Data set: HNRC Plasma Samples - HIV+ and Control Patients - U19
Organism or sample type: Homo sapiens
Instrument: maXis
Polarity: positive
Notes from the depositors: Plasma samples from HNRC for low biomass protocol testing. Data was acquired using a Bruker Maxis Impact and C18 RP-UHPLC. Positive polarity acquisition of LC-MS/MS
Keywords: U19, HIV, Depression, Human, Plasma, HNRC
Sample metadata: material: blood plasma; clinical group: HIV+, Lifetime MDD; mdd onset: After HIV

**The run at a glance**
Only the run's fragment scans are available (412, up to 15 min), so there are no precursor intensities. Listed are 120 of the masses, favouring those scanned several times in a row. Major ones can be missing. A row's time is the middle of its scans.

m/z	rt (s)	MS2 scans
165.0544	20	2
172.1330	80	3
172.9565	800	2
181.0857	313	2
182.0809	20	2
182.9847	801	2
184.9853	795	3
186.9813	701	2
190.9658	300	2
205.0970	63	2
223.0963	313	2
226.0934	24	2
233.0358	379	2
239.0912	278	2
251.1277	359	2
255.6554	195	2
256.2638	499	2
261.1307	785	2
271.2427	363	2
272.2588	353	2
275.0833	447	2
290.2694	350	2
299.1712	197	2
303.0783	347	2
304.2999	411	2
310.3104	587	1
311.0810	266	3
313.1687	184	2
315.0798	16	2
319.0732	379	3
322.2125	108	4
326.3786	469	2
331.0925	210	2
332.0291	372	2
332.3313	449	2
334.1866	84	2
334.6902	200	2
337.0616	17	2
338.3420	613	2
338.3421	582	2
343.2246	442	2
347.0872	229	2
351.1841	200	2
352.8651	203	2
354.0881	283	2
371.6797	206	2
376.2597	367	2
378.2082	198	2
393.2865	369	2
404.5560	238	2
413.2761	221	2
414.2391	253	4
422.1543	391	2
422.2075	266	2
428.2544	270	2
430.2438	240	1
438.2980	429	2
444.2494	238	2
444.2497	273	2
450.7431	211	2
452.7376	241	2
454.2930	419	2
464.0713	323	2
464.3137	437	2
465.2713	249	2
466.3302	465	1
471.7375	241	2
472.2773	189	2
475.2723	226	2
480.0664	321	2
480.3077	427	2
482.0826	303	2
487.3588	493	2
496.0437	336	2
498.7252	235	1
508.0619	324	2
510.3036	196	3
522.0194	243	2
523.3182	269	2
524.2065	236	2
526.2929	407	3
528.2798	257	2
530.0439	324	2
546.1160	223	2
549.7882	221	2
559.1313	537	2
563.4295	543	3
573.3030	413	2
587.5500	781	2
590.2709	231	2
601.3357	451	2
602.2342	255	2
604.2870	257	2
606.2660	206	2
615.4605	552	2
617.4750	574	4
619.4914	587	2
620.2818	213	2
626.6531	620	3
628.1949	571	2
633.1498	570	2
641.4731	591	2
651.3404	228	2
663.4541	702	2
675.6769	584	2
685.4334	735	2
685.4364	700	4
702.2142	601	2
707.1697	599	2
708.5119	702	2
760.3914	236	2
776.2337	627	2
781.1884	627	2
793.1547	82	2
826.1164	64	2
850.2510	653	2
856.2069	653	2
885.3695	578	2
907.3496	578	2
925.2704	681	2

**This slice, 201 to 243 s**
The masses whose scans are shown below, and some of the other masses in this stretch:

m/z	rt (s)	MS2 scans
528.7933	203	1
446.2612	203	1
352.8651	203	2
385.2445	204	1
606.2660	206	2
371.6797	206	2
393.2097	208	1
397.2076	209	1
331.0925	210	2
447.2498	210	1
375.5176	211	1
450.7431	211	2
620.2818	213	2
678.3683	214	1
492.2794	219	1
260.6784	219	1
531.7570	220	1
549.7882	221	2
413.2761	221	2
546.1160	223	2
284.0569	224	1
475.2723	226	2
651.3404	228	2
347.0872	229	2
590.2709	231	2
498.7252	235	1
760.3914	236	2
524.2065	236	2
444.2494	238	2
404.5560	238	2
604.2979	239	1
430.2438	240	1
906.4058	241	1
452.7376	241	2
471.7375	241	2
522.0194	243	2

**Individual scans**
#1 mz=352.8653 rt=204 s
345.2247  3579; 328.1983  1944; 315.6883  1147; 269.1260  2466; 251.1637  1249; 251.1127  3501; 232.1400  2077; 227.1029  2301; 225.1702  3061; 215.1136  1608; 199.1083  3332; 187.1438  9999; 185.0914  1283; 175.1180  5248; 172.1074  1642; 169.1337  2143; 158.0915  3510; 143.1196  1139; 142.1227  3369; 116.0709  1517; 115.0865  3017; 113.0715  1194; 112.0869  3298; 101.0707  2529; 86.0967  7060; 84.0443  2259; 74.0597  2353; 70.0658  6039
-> Small ions: 142.1227 C8H16NO+, 116.0709 C5H10NO2+, 115.0865 C5H11N2O+, 113.0715 C5H9N2O+, 112.0869 C5H10N3+, 101.0707 C4H9N2O+, 86.0967 C5H12N+, 84.0443 C4H6NO+, 74.0597 C3H8NO+. No confident formula. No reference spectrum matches.

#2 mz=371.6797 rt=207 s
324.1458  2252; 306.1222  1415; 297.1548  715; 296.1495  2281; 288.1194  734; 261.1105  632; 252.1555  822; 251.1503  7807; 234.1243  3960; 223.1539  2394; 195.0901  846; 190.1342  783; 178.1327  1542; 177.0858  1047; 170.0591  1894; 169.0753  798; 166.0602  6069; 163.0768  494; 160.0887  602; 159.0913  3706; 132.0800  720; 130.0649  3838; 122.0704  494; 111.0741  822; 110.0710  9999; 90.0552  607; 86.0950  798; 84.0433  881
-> Small ions: 159.0913 C10H11N2+, 132.0800 C9H10N+, 130.0649 C9H8N+, 110.0710 C5H8N3+, 90.0552 C3H8NO2+. No confident formula. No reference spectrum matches.

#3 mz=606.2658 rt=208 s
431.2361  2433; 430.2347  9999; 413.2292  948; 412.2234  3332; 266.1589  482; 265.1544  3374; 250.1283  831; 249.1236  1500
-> Precursor loses C6H8O6 to 430.2347. Formula candidates: C29H40N3O11+, score 0.12. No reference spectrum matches.

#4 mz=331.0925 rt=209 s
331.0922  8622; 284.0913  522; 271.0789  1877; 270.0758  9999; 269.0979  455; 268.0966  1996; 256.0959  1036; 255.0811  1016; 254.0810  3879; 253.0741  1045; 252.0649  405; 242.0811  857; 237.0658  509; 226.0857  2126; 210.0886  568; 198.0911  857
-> Likely COC(=O)c1c(C)nc(C)c(C(=O)O)c1-c1ccccc1[N+](=O)[O-] (C16H14N2O6, [M+H]+). (p = 0.73).
Fragment ions: m/z 198.0911 C13H12NO+ (C3H3NO5 lost) | m/z 226.0857 C14H12NO2+ (C2H3NO4 lost) | m/z 237.0658 C14H9N2O2+ (C2H6O4 lost) | m/z 242.0811 C14H12NO3+ (C2H3NO3 lost) | m/z 252.0649 C15H10NO3+ (CH5NO3 lost) | m/z 254.0810 C15H12NO3+ (CH3NO3 lost) | m/z 256.0959 C15H14NO3+ (CHNO3 lost) | m/z 270.0758 C15H12NO4+ (CH3NO2 lost) | m/z 331.0922 C16H15N2O6+ precursor
Chance of each structure for C16H14N2O6 [M+H]+: COC(=O)c1c(C)nc(C)c(C(=O)O)c1-c1ccccc1[N+](=O)[O-], p=0.73 | something else, p=0.27

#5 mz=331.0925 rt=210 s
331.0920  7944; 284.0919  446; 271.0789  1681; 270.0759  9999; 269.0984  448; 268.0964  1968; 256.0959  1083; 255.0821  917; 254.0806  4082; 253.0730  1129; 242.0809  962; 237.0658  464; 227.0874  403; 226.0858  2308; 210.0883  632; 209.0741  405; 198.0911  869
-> Likely COC(=O)c1c(C)nc(C)c(C(=O)O)c1-c1ccccc1[N+](=O)[O-] (C16H14N2O6, [M+H]+). (p = 0.73).
Fragment ions: m/z 198.0911 C13H12NO+ (C3H3NO5 lost) | m/z 226.0858 C14H12NO2+ (C2H3NO4 lost) | m/z 237.0658 C14H9N2O2+ (C2H6O4 lost) | m/z 242.0809 C14H12NO3+ (C2H3NO3 lost) | m/z 253.0730 C15H11NO3+• | m/z 254.0806 C15H12NO3+ (CH3NO3 lost) | m/z 256.0959 C15H14NO3+ (CHNO3 lost) | m/z 270.0759 C15H12NO4+ (CH3NO2 lost) | m/z 331.0920 C16H15N2O6+ precursor
Chance of each structure for C16H14N2O6 [M+H]+: COC(=O)c1c(C)nc(C)c(C(=O)O)c1-c1ccccc1[N+](=O)[O-], p=0.73 | something else, p=0.27

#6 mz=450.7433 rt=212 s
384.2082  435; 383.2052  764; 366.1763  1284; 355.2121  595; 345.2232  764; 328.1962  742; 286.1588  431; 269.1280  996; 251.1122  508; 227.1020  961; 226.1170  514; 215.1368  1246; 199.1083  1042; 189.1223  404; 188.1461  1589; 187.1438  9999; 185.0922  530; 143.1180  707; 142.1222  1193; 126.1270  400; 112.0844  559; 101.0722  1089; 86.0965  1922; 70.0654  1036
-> Small ions: 143.1180 C7H15N2O+, 86.0965 C5H12N+, 70.0654 C4H8N+. No confident formula. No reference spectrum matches.

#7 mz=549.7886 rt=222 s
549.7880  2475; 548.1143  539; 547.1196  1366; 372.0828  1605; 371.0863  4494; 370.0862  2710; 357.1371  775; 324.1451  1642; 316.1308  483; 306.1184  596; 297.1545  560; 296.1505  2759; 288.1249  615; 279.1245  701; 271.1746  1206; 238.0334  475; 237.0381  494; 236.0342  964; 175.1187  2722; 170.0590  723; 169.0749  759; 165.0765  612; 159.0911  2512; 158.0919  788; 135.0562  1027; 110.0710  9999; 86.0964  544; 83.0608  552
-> Small ions: 159.0911 C10H11N2+, 158.0919 C6H12N3O2+, 110.0710 C5H8N3+, 86.0964 C5H12N+, 83.0608 C4H7N2+. No confident formula. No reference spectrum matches.

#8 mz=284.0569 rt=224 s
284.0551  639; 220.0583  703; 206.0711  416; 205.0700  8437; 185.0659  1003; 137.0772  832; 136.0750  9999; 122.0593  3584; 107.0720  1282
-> Tentatively Cc1c(OCC(F)(F)F)ccnc1CS(C)(=O)=O (C10H12F3NO3S, [M+H]+). (p = 0.55). Likely class: Pyridines and derivatives.
Fragment ions: m/z 107.0720 C7H9N+• | m/z 122.0593 C7H8NO+ (C3H5F3O2S lost) | m/z 136.0750 C8H10NO+ (C2H3F3O2S lost) | m/z 205.0700 C9H10F3NO+• | m/z 220.0583 C9H9F3NO2+ (CH4OS lost) | m/z 284.0551 C10H13F3NO3S+ precursor
Chance of each structure for C10H12F3NO3S [M+H]+: Cc1c(OCC(F)(F)F)ccnc1CS(C)(=O)=O, p=0.55 | Cc1c(OCC(F)(F)F)ccnc1CS(=O)CO, p=0.08 | something else, p=0.37

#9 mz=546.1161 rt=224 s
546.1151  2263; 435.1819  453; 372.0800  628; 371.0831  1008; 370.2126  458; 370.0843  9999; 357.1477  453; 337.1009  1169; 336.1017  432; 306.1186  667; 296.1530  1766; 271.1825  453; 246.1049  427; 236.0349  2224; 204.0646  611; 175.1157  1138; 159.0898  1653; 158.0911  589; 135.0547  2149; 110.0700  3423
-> Likely formula C22H22F3N3O8S ([M+H]+, ion C22H23F3N3O8S+). (p = 0.90).
Fragment ions: m/z 135.0547 C7H7N2O+ | m/z 175.1157 C9H19OS+ | m/z 546.1151 C22H23F3N3O8S+ precursor
Chance of each structure for C22H22F3N3O8S [M+H]+: Cc1c(OCC(F)(F)F)ccnc1CSc1nc2ccc(OC3OC(C(=O)O)C(O)C(O)C3O)cc2[nH]1, p=0.45 | Cc1c(OCC(F)(F)F)ccnc1CSc1nc2c(OC3OC(C(=O)O)C(O)C(O)C3O)cccc2[nH]1 (in silico), p=0.04 | Cc1c(OCC(F)(F)F)ccnc1CSc1nc2c(O)cccc2n1C1OC(C(=O)O)C(O)C(O)C1O (in silico), p=0.03 | something else, p=0.48

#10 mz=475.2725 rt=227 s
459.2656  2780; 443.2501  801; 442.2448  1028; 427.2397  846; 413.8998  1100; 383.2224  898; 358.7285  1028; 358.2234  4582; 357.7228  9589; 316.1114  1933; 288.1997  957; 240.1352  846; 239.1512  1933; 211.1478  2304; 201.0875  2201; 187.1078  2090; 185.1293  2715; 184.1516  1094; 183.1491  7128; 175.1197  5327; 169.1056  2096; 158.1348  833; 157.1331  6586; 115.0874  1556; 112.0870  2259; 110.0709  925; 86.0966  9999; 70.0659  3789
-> Small ions: 157.1331 C8H17N2O+, 110.0709 C5H8N3+, 86.0966 C5H12N+. No confident formula. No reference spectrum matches.

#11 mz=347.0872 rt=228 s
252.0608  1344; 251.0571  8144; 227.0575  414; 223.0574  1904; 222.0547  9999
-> [M+H]+ of C16H14N2O7; a weak lead is COC(=O)c1c(C)nc(CO)c(C(=O)O)c1-c1ccccc1[N+](=O)[O-] or something close to it. (p = 0.52). Likely class: Benzene and substituted derivatives.
Fragment ions: m/z 222.0547 C14H8NO2+ (C2H7NO5 lost) | m/z 251.0571 C15H9NO3+•
Chance of each structure for C16H14N2O7 [M+H]+: COC(=O)c1c(C)nc(CO)c(C(=O)O)c1-c1ccccc1[N+](=O)[O-], p=0.35 | COC(=O)c1c(C)nc(CO)c(C(=O)O)c1-c1cccc([N+](=O)[O-])c1 (in silico), p=0.04 | something else, p=0.61

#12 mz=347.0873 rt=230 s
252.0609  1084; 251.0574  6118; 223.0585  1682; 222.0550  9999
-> [M+H]+ of C16H14N2O7; a weak lead is COC(=O)c1c(C)nc(CO)c(C(=O)O)c1-c1ccccc1[N+](=O)[O-] or something close to it. (p = 0.52).
Fragment ions: m/z 222.0550 C14H8NO2+ (C2H7NO5 lost) | m/z 251.0574 C15H9NO3+•
Chance of each structure for C16H14N2O7 [M+H]+: COC(=O)c1c(C)nc(CO)c(C(=O)O)c1-c1ccccc1[N+](=O)[O-], p=0.35 | COC(=O)c1c(C)nc(CO)c(C(=O)O)c1-c1cccc([N+](=O)[O-])c1 (in silico), p=0.04 | something else, p=0.61

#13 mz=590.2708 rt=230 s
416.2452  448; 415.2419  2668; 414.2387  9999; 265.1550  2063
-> [M+H]+ of C29H39N3O10; a weak lead is Cc1cccc(C)c1NC(=O)CN1CCN(CC(O)COc2ccccc2OC2OC(C(=O)O)C(O)C(O)C2O)CC1 or something close to it. (p = 0.61).
Fragment ions: m/z 265.1550 C14H21N2O3+ | m/z 414.2387 C23H32N3O4+ (C6H8O6 lost)

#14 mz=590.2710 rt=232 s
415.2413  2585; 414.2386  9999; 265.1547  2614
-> [M+H]+ of C29H39N3O10; a weak lead is Cc1cccc(C)c1NC(=O)CN1CCN(CC(O)COc2ccccc2OC2OC(C(=O)O)C(O)C(O)C2O)CC1 or something close to it. (p = 0.61).
Fragment ions: m/z 265.1547 C14H21N2O3+ | m/z 414.2386 C23H32N3O4+ (C6H8O6 lost)

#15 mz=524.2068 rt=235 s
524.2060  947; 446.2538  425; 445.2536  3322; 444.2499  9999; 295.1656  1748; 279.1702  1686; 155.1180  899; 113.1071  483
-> [M+H]+ of C24H33N3O8S; a weak lead is COc1cccc(OS(=O)(=O)O)c1OCC(O)CN1CCN(CC(=O)Nc2c(C)cccc2C)CC1 or something close to it. (p = 0.52).
Fragment ions: m/z 113.1071 C6H13N2+ | m/z 155.1180 C8H15N2O+ | m/z 279.1702 C15H23N2O3+ | m/z 295.1656 C15H23N2O4+ | m/z 444.2499 C24H34N3O5+ (SO3 lost) | m/z 524.2060 C24H34N3O8S+ precursor
Chance of each structure for C24H33N3O8S [M+H]+: COc1cccc(OS(=O)(=O)O)c1OCC(O)CN1CCN(CC(=O)Nc2c(C)cccc2C)CC1, p=0.08 | COc1cc(OS(=O)(=O)O)ccc1OCC(O)CN1CCN(CC(=O)Nc2c(C)cccc2C)CC1, p=0.07 | COc1ccc(OS(=O)(=O)O)cc1OCC(O)CN1CCN(CC(=O)Nc2c(C)cccc2C)CC1, p=0.05 | COc1ccc(O)c(OCC(CN2CCN(CC(=O)Nc3c(C)cccc3C)CC2)OS(=O)(=O)O)c1 (in silico), p=0.03 | something else, p=0.77

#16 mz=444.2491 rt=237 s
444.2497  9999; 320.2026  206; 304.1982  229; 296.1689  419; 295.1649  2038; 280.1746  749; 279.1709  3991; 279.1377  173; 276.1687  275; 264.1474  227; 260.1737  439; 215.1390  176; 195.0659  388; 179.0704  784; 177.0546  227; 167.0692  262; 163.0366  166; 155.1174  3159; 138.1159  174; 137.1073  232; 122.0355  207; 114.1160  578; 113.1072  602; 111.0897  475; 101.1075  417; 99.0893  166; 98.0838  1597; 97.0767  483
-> [M+H]+ of C24H33N3O5; a weak lead is COc1ccccc1OCC(O)CN1CCN(CC(=O)Nc2c(C)ccc(O)c2C)CC1 or something close to it. (p = 0.51).
Fragment ions: m/z 97.0767 C5H9N2+ | m/z 101.1075 C5H13N2+ | m/z 113.1072 C6H13N2+ | m/z 122.0355 C5H4N3O+ | m/z 137.1073 C8H13N2+ | m/z 155.1174 C8H15N2O+ | m/z 167.0692 C9H11O3+ | m/z 177.0546 C10H9O3+ | m/z 179.0704 C10H11O3+ | m/z 215.1390 C10H19N2O3+ | m/z 279.1377 C19H19O2+ (C5H15N3O3 lost) | m/z 279.1709 C15H23N2O3+ (C9H11NO2 lost) | m/z 295.1649 C15H23N2O4+ (C9H11NO lost) | m/z 444.2497 C24H34N3O5+ precursor

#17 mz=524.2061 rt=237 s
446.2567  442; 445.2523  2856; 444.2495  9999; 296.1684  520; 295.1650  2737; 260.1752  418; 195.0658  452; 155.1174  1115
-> [M+H]+ of C24H33N3O8S; a weak lead is COc1cccc(OS(=O)(=O)O)c1OCC(O)CN1CCN(CC(=O)Nc2c(C)cccc2C)CC1 or something close to it. (p = 0.52).
Fragment ions: m/z 155.1174 C8H15N2O+ | m/z 195.0658 C10H11O4+ | m/z 260.1752 C15H22N3O+ | m/z 295.1650 C15H23N2O4+ | m/z 444.2495 C24H34N3O5+ (SO3 lost)
Chance of each structure for C24H33N3O8S [M+H]+: COc1cccc(OS(=O)(=O)O)c1OCC(O)CN1CCN(CC(=O)Nc2c(C)cccc2C)CC1, p=0.08 | COc1cc(OS(=O)(=O)O)ccc1OCC(O)CN1CCN(CC(=O)Nc2c(C)cccc2C)CC1, p=0.07 | COc1ccc(OS(=O)(=O)O)cc1OCC(O)CN1CCN(CC(=O)Nc2c(C)cccc2C)CC1, p=0.05 | COc1ccc(O)c(OCC(CN2CCN(CC(=O)Nc3c(C)cccc3C)CC2)OS(=O)(=O)O)c1 (in silico), p=0.03 | something else, p=0.77

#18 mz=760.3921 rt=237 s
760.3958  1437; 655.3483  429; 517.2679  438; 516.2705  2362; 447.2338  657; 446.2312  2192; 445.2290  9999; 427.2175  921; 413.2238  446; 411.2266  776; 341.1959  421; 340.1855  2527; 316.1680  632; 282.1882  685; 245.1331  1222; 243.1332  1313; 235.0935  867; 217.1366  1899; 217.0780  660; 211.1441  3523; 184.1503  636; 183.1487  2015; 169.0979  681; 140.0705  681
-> Likely formula C33H57N7O11S ([M+H]+, ion C33H58N7O11S+). (p = 0.74).
Fragment ions: m/z 140.0705 C7H10NO2+ | m/z 183.1487 C10H19N2O+ | m/z 211.1441 C11H19N2O2+ | m/z 217.1366 C10H21N2OS+ | m/z 235.0935 C9H11N6O2+ | m/z 243.1332 C11H19N2O4+ | m/z 245.1331 C19H17+ | m/z 340.1855 C16H26N3O5+ | m/z 445.2290 C19H33N4O8+ | m/z 655.3483 C30H51N6O8S+ (C3H7NO3 lost) | m/z 760.3958 C33H58N7O11S+ precursor

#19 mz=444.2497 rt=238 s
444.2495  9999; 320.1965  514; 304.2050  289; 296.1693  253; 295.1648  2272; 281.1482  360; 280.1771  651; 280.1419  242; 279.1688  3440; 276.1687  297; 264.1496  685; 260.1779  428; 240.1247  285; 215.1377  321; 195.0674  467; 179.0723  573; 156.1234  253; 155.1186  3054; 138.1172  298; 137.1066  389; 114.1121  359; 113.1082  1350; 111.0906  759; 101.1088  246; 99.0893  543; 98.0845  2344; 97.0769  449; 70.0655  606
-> [M+H]+ of C24H33N3O5; a weak lead is COc1ccccc1OCC(O)CN1CCN(CC(=O)Nc2c(C)ccc(O)c2C)CC1 or something close to it. (p = 0.51).
Fragment ions: m/z 70.0655 C4H8N+ | m/z 111.0906 C6H11N2+ | m/z 137.1066 C8H13N2+ | m/z 155.1186 C8H15N2O+ | m/z 179.0723 C13H9N+• | m/z 195.0674 C13H9NO+• | m/z 215.1377 C10H19N2O3+ | m/z 260.1779 C17H24O2+• | m/z 264.1496 C17H18N3+ (C7H16O5 lost) | m/z 279.1688 C15H23N2O3+ (C9H11NO2 lost) | m/z 280.1771 C15H24N2O3+• | m/z 281.1482 C14H21N2O4+ (C10H13NO lost) | m/z 295.1648 C15H23N2O4+ (C9H11NO lost) | m/z 304.2050 C22H26N+ (C2H8N2O5 lost) | m/z 320.1965 C17H26N3O3+ (C7H8O2 lost) | m/z 444.2495 C24H34N3O5+ precursor

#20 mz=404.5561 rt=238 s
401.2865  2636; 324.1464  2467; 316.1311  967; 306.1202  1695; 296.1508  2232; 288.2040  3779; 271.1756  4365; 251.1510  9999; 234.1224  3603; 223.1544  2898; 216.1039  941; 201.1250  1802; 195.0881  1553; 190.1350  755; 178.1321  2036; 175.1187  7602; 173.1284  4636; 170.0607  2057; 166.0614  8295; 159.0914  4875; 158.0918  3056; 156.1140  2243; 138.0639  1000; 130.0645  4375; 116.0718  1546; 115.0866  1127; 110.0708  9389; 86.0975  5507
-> Small ions: 173.1284 C8H17N2O2+, 159.0914 C10H11N2+, 158.0918 C6H12N3O2+, 130.0645 C9H8N+, 115.0866 C5H11N2O+, 110.0708 C5H8N3+. No confident formula. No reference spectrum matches.

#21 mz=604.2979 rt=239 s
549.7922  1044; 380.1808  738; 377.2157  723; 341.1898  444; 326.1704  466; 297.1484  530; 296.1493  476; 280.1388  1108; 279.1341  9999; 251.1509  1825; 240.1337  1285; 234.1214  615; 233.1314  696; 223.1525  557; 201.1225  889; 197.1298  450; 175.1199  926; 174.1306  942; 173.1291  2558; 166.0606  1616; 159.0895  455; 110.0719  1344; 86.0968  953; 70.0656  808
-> Likely formula C29H41N5O9 ([M+H]+, ion C29H42N5O9+). (p = 0.77).
Fragment ions: m/z 70.0656 C4H8N+ | m/z 86.0968 C5H12N+ | m/z 110.0719 C5H8N3+ | m/z 166.0606 C7H8N3O2+ | m/z 173.1291 C8H17N2O2+ | m/z 201.1225 C9H17N2O3+ | m/z 233.1314 C18H17+ | m/z 240.1337 C11H18N3O3+ | m/z 279.1341 C14H19N2O4+ | m/z 297.1484 C19H21O3+ | m/z 326.1704 C15H24N3O5+ | m/z 377.2157 C18H33O8+ | m/z 380.1808 C18H26N3O6+

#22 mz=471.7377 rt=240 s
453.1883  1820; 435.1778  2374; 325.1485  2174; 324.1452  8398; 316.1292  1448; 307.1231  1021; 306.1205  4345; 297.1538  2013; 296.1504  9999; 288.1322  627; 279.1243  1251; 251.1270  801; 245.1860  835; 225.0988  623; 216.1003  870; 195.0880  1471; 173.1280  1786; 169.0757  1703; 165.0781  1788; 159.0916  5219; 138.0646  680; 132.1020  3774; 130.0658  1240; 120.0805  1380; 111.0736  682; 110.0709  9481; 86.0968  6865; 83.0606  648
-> Small ions: 159.0916 C10H11N2+, 132.1020 C6H14NO2+, 120.0805 C8H10N+, 110.0709 C5H8N3+, 86.0968 C5H12N+, 83.0606 C4H7N2+. No confident formula. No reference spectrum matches.

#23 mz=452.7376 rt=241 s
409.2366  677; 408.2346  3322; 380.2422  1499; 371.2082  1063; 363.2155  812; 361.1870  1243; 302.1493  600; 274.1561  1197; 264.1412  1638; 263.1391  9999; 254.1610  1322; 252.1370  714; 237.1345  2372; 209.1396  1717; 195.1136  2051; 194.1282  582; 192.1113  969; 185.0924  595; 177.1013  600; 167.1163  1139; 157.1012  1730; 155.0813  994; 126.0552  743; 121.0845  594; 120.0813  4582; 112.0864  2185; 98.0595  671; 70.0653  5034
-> Small ions: 157.1012 C12H13+, 155.0813 C7H11N2O2+, 126.0552 C6H8NO2+, 120.0813 C8H10N+, 112.0864 C5H10N3+, 70.0653 C4H8N+. No confident formula. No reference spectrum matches.

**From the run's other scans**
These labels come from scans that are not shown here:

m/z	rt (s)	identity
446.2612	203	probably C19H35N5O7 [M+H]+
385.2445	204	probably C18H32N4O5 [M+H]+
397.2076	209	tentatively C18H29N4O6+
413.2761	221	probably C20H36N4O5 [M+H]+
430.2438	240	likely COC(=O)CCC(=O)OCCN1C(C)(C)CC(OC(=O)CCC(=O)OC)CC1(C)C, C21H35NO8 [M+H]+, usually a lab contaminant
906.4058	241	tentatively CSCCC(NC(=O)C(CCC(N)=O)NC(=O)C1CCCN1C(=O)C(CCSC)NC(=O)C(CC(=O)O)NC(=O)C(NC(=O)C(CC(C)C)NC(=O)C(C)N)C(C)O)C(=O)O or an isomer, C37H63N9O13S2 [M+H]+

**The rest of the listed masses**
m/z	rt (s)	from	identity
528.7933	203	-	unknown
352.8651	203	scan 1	unknown
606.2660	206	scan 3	unknown
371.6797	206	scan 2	unknown
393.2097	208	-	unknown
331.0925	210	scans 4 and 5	likely COC(=O)c1c(C)nc(C)c(C(=O)O)c1-c1ccccc1[N+](=O)[O-], C16H14N2O6 [M+H]+
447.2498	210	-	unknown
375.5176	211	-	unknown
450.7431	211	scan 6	unknown
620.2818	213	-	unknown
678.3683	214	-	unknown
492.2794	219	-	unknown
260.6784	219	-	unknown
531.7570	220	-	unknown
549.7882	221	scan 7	unknown
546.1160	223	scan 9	probably C22H22F3N3O8S [M+H]+
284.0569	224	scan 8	tentatively Cc1c(OCC(F)(F)F)ccnc1CS(C)(=O)=O, C10H12F3NO3S [M+H]+
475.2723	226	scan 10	unknown
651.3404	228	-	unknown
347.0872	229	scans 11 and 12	tentatively COC(=O)c1c(C)nc(CO)c(C(=O)O)c1-c1ccccc1[N+](=O)[O-] or an isomer, C16H14N2O7 [M+H]+
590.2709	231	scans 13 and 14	tentatively Cc1cccc(C)c1NC(=O)CN1CCN(CC(O)COc2ccccc2OC2OC(C(=O)O)C(O)C(O)C2O)CC1 or an isomer, C29H39N3O10 [M+H]+
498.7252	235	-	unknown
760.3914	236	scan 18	probably C33H57N7O11S [M+H]+
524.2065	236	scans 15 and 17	tentatively COc1cccc(OS(=O)(=O)O)c1OCC(O)CN1CCN(CC(=O)Nc2c(C)cccc2C)CC1 or an isomer, C24H33N3O8S [M+H]+
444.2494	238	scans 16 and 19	tentatively COc1ccccc1OCC(O)CN1CCN(CC(=O)Nc2c(C)ccc(O)c2C)CC1 or an isomer, C24H33N3O5 [M+H]+
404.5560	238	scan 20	unknown
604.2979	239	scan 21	probably C29H41N5O9 [M+H]+
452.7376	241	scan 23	unknown
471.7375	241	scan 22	unknown
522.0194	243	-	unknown